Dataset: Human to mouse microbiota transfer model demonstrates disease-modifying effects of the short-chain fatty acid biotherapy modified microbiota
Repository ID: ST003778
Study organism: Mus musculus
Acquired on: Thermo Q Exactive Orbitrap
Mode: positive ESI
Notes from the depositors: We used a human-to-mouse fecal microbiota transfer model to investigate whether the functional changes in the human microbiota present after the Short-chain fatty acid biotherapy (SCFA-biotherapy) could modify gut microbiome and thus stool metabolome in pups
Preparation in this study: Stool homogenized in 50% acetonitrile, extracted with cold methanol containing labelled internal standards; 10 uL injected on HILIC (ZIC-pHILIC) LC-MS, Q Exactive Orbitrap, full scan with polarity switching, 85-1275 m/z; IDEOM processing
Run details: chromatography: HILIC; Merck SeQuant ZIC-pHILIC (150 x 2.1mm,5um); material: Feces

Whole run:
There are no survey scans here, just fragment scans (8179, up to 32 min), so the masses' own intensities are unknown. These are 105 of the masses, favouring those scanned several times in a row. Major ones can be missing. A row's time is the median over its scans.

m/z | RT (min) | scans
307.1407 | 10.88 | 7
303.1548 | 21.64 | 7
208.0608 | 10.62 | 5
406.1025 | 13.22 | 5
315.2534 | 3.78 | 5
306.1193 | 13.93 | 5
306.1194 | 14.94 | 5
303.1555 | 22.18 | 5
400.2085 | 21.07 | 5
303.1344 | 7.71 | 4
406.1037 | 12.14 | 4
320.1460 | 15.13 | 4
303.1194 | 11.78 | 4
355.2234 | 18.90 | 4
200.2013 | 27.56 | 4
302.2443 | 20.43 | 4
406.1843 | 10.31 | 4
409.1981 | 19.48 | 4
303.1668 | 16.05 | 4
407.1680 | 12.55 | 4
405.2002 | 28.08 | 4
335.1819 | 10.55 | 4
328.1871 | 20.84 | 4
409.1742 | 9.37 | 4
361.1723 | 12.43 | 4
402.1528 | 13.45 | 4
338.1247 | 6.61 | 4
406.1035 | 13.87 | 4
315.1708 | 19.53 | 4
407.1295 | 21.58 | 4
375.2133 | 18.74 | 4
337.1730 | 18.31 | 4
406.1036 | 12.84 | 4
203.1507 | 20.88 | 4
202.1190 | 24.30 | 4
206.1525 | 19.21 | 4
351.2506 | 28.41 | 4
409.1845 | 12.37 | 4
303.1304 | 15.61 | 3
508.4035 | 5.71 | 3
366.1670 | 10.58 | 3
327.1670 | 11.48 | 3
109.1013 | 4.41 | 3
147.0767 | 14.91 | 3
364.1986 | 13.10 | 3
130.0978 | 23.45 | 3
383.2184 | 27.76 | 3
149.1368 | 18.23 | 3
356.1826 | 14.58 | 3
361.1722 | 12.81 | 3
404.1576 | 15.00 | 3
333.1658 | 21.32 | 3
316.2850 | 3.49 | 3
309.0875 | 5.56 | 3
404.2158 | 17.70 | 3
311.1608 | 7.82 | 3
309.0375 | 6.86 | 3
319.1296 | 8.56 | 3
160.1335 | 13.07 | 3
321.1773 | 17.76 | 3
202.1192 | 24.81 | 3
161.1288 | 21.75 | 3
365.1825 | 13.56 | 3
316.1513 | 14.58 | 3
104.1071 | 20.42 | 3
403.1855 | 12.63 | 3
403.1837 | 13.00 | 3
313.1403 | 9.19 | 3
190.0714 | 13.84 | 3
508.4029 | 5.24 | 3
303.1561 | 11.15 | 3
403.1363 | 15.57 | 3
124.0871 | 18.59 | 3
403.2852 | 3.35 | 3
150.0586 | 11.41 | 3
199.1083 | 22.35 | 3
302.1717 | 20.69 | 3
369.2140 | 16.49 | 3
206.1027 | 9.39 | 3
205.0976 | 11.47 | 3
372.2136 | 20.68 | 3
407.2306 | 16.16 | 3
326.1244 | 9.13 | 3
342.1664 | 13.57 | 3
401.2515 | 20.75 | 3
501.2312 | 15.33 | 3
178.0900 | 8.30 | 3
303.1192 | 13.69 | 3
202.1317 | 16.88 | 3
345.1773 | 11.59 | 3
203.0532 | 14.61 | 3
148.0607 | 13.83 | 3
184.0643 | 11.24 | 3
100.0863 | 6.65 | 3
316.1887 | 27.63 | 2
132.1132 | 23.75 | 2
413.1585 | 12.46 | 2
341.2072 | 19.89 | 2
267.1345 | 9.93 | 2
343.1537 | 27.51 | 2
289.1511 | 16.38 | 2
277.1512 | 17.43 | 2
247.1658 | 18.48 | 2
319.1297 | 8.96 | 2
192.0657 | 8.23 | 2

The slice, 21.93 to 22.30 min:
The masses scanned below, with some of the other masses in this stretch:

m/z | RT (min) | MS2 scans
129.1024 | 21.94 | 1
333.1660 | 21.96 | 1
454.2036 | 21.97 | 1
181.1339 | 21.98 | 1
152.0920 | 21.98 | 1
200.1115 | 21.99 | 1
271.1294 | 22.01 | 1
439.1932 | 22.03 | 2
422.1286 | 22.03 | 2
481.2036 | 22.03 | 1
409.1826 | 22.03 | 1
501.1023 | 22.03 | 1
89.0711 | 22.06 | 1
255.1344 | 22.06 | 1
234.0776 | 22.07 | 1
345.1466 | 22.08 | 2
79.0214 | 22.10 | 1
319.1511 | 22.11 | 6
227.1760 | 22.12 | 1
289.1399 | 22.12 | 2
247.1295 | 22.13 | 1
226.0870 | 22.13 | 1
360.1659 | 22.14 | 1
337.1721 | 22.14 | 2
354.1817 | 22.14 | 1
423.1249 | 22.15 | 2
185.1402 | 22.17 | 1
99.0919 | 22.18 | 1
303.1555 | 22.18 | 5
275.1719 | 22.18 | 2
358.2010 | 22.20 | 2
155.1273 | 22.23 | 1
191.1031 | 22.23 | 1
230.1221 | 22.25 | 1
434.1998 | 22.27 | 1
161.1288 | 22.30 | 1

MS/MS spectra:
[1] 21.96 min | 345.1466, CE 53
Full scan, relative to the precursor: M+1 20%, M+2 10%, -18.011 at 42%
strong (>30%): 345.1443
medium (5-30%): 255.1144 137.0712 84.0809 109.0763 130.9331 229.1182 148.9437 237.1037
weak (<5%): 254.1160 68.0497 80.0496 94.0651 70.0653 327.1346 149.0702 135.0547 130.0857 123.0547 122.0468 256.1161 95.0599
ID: Low-mass fragments fit 137.0712 C7H9N2O+, 109.0763 C6H9N2+, 94.0651 C6H8N+, 84.0809 C5H10N+, 80.0496 C5H6N+, 70.0653 C4H8N+, 68.0497 C4H6N+. Commonly read as 84.0809 (lysine or pipecolate immonium), 70.0653 (proline immonium), though other structures fit.

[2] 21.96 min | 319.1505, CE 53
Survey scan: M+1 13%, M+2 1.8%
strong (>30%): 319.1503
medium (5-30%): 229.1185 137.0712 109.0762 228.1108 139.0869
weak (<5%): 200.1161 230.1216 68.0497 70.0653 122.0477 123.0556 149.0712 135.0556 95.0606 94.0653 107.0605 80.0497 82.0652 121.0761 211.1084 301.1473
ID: Ion formula probably C13H23N2O7+.
Peaks: 319.1503 precursor | 229.1185 C10H17N2O4+ loss of C3H6O3 | 228.1108 C10H16N2O4+• | 211.1084 C10H15N2O3+ | 149.0712 C8H9N2O+ | 139.0869 C7H11N2O+ | 137.0712 C7H9N2O+ | 135.0556 C7H7N2O+ | 123.0556 C6H7N2O+ | 122.0477 C6H6N2O+• | 121.0761 C7H9N2+ | 109.0762 C6H9N2+ | 107.0605 C6H7N2+ | 95.0606 C5H7N2+ | 94.0653 C6H8N+ | 82.0652 C5H8N+ | 80.0497 C5H6N+ | 70.0653 C4H8N+ | 68.0497 C4H6N+

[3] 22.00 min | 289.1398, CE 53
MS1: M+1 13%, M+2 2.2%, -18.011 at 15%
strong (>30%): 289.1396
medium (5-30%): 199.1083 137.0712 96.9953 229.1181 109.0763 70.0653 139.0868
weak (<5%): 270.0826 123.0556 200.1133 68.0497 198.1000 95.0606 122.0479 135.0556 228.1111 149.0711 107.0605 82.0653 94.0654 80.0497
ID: Ion formula probably C12H21N2O6+.
Peaks: 289.1396 precursor | 229.1181 C10H17N2O4+ loss of C2H4O2 | 228.1111 C10H16N2O4+• | 199.1083 C9H15N2O3+ loss of C3H6O3 | 198.1000 C9H14N2O3+• | 149.0711 C8H9N2O+ | 139.0868 C7H11N2O+ | 137.0712 C7H9N2O+ | 135.0556 C7H7N2O+ | 123.0556 C6H7N2O+ | 122.0479 C6H6N2O+• | 109.0763 C6H9N2+ | 107.0605 C6H7N2+ | 95.0606 C5H7N2+ | 94.0654 C6H8N+ | 82.0653 C5H8N+ | 80.0497 C5H6N+ | 70.0653 C4H8N+ | 68.0497 C4H6N+

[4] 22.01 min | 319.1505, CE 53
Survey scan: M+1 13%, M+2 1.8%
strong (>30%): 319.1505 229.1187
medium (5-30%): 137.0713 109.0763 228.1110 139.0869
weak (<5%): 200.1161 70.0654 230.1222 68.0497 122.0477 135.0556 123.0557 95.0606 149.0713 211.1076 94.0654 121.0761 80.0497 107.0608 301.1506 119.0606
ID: Ion formula probably C13H23N2O7+.
Peaks: 319.1505 precursor | 229.1187 C10H17N2O4+ loss of C3H6O3 | 228.1110 C10H16N2O4+• | 211.1076 C10H15N2O3+ | 149.0713 C8H9N2O+ | 139.0869 C7H11N2O+ | 137.0713 C7H9N2O+ | 135.0556 C7H7N2O+ | 123.0557 C6H7N2O+ | 122.0477 C6H6N2O+• | 121.0761 C7H9N2+ | 119.0606 C7H7N2+ | 109.0763 C6H9N2+ | 107.0608 C6H7N2+ | 95.0606 C5H7N2+ | 94.0654 C6H8N+ | 80.0497 C5H6N+ | 70.0654 C4H8N+ | 68.0497 C4H6N+

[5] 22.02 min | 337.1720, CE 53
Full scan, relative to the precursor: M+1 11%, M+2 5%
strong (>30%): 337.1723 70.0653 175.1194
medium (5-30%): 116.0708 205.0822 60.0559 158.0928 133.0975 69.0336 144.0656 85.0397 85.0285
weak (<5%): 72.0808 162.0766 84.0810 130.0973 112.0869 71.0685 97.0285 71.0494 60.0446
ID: C12H25N4O7+; most likely C12H24N4O7 as [M+H]+. No structure assigned. Class: Carboxylic acids and derivatives.
Peaks: 337.1723 precursor | 205.0822 C7H13N2O5+ | 175.1194 C6H15N4O2+ | 162.0766 C6H12NO4+ | 158.0928 C6H12N3O2+ | 144.0656 C6H10NO3+ | 133.0975 C5H13N2O2+ | 130.0973 C5H12N3O+ | 116.0708 C5H10NO2+ | 112.0869 C5H10N3+ | 97.0285 C5H5O2+ | 85.0397 C3H5N2O+ | 85.0285 C4H5O2+ | 84.0810 C5H10N+ | 72.0808 C4H10N+ | 71.0494 C4H7O+ | 70.0653 C4H8N+ | 69.0336 C4H5O+ | 60.0446 C2H6NO+

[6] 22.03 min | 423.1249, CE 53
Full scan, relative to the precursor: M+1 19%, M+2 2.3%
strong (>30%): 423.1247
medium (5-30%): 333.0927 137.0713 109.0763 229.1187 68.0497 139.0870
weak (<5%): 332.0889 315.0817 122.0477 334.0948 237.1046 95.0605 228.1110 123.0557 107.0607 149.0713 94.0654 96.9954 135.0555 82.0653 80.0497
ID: Low-mass fragments fit 139.0870 C7H11N2O+, 137.0713 C7H9N2O+, 123.0557 C6H7N2O+, 109.0763 C6H9N2+, 107.0607 C6H7N2+, 95.0605 C5H7N2+, 94.0654 C6H8N+, 82.0653 C5H8N+, 80.0497 C5H6N+, 68.0497 C4H6N+.

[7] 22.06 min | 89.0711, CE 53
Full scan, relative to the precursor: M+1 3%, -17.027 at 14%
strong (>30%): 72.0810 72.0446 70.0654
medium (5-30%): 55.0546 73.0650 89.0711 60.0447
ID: C3H9N2O+; most likely C3H8N2O as [M+H]+. No structure assigned. Much of the strong signal is not assigned to this ion.

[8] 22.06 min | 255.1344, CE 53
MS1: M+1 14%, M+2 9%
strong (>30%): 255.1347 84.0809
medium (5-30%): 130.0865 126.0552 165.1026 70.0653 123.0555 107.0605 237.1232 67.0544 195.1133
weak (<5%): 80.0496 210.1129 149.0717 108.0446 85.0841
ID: Composition C12H19N2O4+; not identified further. Class: Carboxylic acids and derivatives.
Peaks: 255.1347 precursor | 237.1232 C12H17N2O3+ loss of H2O | 210.1129 C11H16NO3+ loss of CH3NO | 195.1133 C10H15N2O2+ loss of C2H4O2 | 165.1026 C9H13N2O+ loss of C3H6O3 | 149.0717 C8H9N2O+ | 130.0865 C6H12NO2+ | 126.0552 C6H8NO2+ | 123.0555 C6H7N2O+ | 108.0446 C6H6NO+ | 107.0605 C6H7N2+ | 84.0809 C5H10N+ | 80.0496 C5H6N+ | 70.0653 C4H8N+ | 67.0544 C5H7+
Possible structures (probability): NC(CCCC[n+]1cc(O)cc(CO)c1)C(=O)O as [M]+: 0.12 | Pyridosine, Cc1cc(=O)c(O)cn1CCCCC(N)C(=O)O as [M+H]+: 0.10 | Cc1c(O)c(=O)ccn1CCCCC(N)C(=O)O as [M+H]+: 0.04 | other: 0.74

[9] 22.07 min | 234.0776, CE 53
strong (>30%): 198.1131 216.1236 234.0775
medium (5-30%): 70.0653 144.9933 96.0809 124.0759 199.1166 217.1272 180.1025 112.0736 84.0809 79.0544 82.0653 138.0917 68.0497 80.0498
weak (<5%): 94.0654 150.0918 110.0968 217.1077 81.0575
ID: Ion formula probably C7H17NNaO4S+. The call may need more than this one scan. Much of the strong signal is not assigned to this ion. The spectrum may be mixed.

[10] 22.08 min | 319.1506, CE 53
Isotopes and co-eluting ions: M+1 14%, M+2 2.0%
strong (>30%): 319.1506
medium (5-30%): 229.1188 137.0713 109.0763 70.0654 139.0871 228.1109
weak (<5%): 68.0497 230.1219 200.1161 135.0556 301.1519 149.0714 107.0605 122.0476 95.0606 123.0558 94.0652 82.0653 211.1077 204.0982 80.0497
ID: Ion formula probably C13H23N2O7+.
Peaks: 319.1506 precursor | 229.1188 C10H17N2O4+ loss of C3H6O3 | 228.1109 C10H16N2O4+• | 211.1077 C10H15N2O3+ | 149.0714 C8H9N2O+ | 139.0871 C7H11N2O+ | 137.0713 C7H9N2O+ | 135.0556 C7H7N2O+ | 123.0558 C6H7N2O+ | 109.0763 C6H9N2+ | 107.0605 C6H7N2+ | 95.0606 C5H7N2+ | 94.0652 C6H8N+ | 82.0653 C5H8N+ | 80.0497 C5H6N+ | 70.0654 C4H8N+ | 68.0497 C4H6N+

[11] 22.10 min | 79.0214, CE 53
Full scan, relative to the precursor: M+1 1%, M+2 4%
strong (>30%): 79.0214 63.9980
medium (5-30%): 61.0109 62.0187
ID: [M+H]+ of C2H6OS: Dimethyl sulfoxide, C[S+](C)[O-].
Peaks: 79.0214 precursor | 61.0109 C2H5S+ loss of H2O
Possible structures for C2H6OS [M+H]+ (probability): Dimethyl sulfoxide, C[S+](C)[O-]: 0.90 | other: 0.10

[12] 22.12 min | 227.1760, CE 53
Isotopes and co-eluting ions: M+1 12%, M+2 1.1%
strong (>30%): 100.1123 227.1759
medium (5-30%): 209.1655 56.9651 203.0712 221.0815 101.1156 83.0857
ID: C12H23N2O2+; most likely C12H22N2O2 as [M+H]+. No structure assigned.
Peaks: 227.1759 precursor | 209.1655 C12H21N2O+ loss of H2O | 100.1123 C6H14N+ | 83.0857 C6H11+
Possible structures for C12H22N2O2 [M+H]+ (probability): 1,8-diazacyclotetradecane-2,7-dione, O=C1CCCCC(=O)NCCCCCCN1: 0.25 | other: 0.75

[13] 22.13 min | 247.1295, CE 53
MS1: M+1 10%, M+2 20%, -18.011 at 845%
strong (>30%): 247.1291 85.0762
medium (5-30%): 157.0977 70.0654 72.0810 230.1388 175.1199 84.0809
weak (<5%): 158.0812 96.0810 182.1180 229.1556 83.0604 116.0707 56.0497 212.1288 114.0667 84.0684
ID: Ion formula probably C10H19N2O5+.
Peaks: 247.1291 precursor | 158.0812 C7H12NO3+ loss of C3H7NO2 | 157.0977 C7H13N2O2+ loss of C3H6O3 | 116.0707 C5H10NO2+ | 96.0810 C6H10N+ | 85.0762 C4H9N2+ | 84.0809 C5H10N+ | 83.0604 C4H7N2+ | 72.0810 C4H10N+ | 70.0654 C4H8N+ | 56.0497 C3H6N+

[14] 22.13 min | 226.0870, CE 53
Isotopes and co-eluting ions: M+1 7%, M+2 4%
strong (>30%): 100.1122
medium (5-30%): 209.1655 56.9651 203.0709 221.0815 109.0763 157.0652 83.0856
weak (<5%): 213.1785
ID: Low-mass fragments fit 109.0763 C6H9N2+.

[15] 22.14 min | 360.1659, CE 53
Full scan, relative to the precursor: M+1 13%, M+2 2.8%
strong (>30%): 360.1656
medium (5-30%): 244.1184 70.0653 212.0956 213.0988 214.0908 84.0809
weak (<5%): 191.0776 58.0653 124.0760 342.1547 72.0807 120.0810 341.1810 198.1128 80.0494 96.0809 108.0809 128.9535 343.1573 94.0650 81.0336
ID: Ion formula probably C16H26NO8+. Another ion of the same compound would help confirm this.
Peaks: 360.1656 precursor | 342.1547 C16H24NO7+ loss of H2O | 244.1184 C11H18NO5+ | 198.1128 C10H16NO3+ | 124.0760 C7H10NO+ | 120.0810 C8H10N+ | 108.0809 C7H10N+ | 96.0809 C6H10N+ | 94.0650 C6H8N+ | 84.0809 C5H10N+ | 81.0336 C5H5O+ | 80.0494 C5H6N+ | 72.0807 C4H10N+ | 70.0653 C4H8N+ | 58.0653 C3H8N+

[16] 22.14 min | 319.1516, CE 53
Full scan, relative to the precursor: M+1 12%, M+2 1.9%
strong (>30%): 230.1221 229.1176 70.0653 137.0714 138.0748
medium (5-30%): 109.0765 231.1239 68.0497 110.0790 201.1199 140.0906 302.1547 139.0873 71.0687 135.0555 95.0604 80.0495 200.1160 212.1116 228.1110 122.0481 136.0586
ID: Mass differences fit C6H12O6 to 139.0873. Low-mass fragments fit 139.0873 C7H11N2O+, 137.0714 C7H9N2O+, 109.0765 C6H9N2+, 95.0604 C5H7N2+, 80.0495 C5H6N+, 70.0653 C4H8N+, 68.0497 C4H6N+. Commonly read as 70.0653 (proline immonium), though other structures fit.

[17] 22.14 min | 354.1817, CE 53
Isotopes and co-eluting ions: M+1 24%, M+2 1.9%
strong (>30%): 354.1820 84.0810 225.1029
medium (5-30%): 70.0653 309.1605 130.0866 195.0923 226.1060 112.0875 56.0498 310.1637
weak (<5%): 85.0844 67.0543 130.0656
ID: Candidate ion formulas, none certain: C20H24N3O3+ 0.86. The first would be C20H23N3O3 as [M+H]+. If C20H24N3O3+: assigned product ions: 309.1605 C19H21N2O2+, 225.1029 C14H13N2O+, 195.0923 C13H11N2+, 130.0866 C6H12NO2+, 130.0656 C9H8N+, 112.0875 C5H10N3+, 84.0810 C5H10N+, 70.0653 C4H8N+, 67.0543 C5H7+, 56.0498 C3H6N+. Mass differences fit CH3NO to 309.1605.

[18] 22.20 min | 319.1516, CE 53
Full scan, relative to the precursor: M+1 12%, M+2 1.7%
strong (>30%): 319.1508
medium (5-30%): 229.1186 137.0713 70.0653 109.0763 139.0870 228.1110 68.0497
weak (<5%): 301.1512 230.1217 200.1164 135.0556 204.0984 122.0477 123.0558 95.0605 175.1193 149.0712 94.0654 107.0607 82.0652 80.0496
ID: Ion formula probably C13H23N2O7+.
Peaks: 319.1508 precursor | 229.1186 C10H17N2O4+ loss of C3H6O3 | 228.1110 C10H16N2O4+• | 149.0712 C8H9N2O+ | 139.0870 C7H11N2O+ | 137.0713 C7H9N2O+ | 135.0556 C7H7N2O+ | 123.0558 C6H7N2O+ | 122.0477 C6H6N2O+• | 109.0763 C6H9N2+ | 107.0607 C6H7N2+ | 95.0605 C5H7N2+ | 94.0654 C6H8N+ | 82.0652 C5H8N+ | 80.0496 C5H6N+ | 70.0653 C4H8N+ | 68.0497 C4H6N+

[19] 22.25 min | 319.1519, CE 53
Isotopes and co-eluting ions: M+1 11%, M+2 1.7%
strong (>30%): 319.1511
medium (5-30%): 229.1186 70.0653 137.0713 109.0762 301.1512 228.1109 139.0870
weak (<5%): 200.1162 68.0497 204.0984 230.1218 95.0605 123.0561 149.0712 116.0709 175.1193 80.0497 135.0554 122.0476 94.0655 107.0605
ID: Ion formula probably C13H23N2O7+.
Peaks: 319.1511 precursor | 229.1186 C10H17N2O4+ loss of C3H6O3 | 228.1109 C10H16N2O4+• | 149.0712 C8H9N2O+ | 139.0870 C7H11N2O+ | 137.0713 C7H9N2O+ | 135.0554 C7H7N2O+ | 123.0561 C6H7N2O+ | 116.0709 C5H10NO2+ | 109.0762 C6H9N2+ | 107.0605 C6H7N2+ | 95.0605 C5H7N2+ | 94.0655 C6H8N+ | 80.0497 C5H6N+ | 70.0653 C4H8N+ | 68.0497 C4H6N+

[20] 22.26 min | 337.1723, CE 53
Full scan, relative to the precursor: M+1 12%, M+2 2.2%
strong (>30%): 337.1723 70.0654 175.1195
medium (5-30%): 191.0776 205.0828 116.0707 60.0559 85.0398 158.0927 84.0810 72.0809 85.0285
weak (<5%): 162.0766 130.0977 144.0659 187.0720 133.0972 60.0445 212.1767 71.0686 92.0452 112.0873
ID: C12H25N4O7+; most likely C12H24N4O7 as [M+H]+. No structure assigned. Class: Carboxylic acids and derivatives.
Peaks: 337.1723 precursor | 212.1767 C11H22N3O+ | 205.0828 C7H13N2O5+ | 191.0776 C5H11N4O4+ | 187.0720 C7H11N2O4+ | 175.1195 C6H15N4O2+ | 162.0766 C6H12NO4+ | 158.0927 C6H12N3O2+ | 144.0659 C6H10NO3+ | 133.0972 C5H13N2O2+ | 130.0977 C5H12N3O+ | 116.0707 C5H10NO2+ | 112.0873 C5H10N3+ | 85.0398 C3H5N2O+ | 85.0285 C4H5O2+ | 84.0810 C5H10N+ | 72.0809 C4H10N+ | 70.0654 C4H8N+ | 60.0445 C2H6NO+

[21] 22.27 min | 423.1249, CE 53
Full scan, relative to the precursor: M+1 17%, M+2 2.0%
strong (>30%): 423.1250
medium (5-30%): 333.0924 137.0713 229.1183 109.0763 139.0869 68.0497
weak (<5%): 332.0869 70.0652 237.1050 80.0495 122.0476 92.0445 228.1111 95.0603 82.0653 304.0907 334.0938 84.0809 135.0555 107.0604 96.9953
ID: Candidate ion formulas, none certain: C15H23N2O12+ 0.56. The first would be C15H22N2O12 as [M+H]+. If C15H23N2O12+: peaks explained: 333.0924 C12H17N2O9+, 229.1183 C10H17N2O4+, 139.0869 C7H11N2O+, 137.0713 C7H9N2O+, 135.0555 C7H7N2O+, 109.0763 C6H9N2+, 107.0604 C6H7N2+, 95.0603 C5H7N2+, 84.0809 C5H10N+, 82.0653 C5H8N+, 80.0495 C5H6N+, 70.0652 C4H8N+, 68.0497 C4H6N+.

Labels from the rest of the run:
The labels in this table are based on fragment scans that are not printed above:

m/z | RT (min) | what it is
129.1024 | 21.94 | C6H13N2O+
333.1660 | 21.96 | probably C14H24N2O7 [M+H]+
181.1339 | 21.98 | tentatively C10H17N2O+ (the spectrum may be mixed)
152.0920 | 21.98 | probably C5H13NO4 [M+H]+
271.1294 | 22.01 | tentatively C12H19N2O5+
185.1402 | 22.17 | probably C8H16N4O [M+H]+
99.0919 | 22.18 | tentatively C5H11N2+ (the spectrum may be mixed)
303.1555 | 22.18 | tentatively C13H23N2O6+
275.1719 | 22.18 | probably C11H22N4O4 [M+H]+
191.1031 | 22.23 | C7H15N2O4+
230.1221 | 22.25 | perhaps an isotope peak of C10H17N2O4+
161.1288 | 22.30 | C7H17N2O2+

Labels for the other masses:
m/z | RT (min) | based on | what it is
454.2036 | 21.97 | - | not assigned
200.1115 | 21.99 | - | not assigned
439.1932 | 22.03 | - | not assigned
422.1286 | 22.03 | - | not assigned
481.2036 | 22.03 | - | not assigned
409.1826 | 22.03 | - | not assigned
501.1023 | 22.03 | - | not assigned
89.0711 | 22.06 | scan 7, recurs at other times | probably C3H8N2O [M+H]+ (the spectrum may be mixed) (perhaps background, or a peak's tail)
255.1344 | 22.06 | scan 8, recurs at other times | C12H19N2O4+ (perhaps background, or a peak's tail)
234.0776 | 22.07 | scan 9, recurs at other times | tentatively C7H17NNaO4S+ (the spectrum may be mixed) (perhaps background, or a peak's tail)
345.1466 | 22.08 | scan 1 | not assigned
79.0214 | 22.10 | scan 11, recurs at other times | Dimethyl sulfoxide, C2H6OS [M+H]+, usually a lab contaminant (perhaps background, or a peak's tail)
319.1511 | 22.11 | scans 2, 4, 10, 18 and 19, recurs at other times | tentatively C13H23N2O7+ (perhaps background, or a peak's tail)
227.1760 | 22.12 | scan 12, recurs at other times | probably C12H22N2O2 [M+H]+ (perhaps background, or a peak's tail)
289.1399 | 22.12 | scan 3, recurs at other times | tentatively C12H21N2O6+ (perhaps background, or a peak's tail)
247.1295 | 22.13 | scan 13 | tentatively C10H19N2O5+
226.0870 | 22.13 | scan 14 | not assigned
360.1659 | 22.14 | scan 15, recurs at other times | tentatively C16H26NO8+ (perhaps background, or a peak's tail)
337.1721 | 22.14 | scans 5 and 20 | probably C12H24N4O7 [M+H]+
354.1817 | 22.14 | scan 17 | not assigned
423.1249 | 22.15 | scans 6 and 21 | not assigned
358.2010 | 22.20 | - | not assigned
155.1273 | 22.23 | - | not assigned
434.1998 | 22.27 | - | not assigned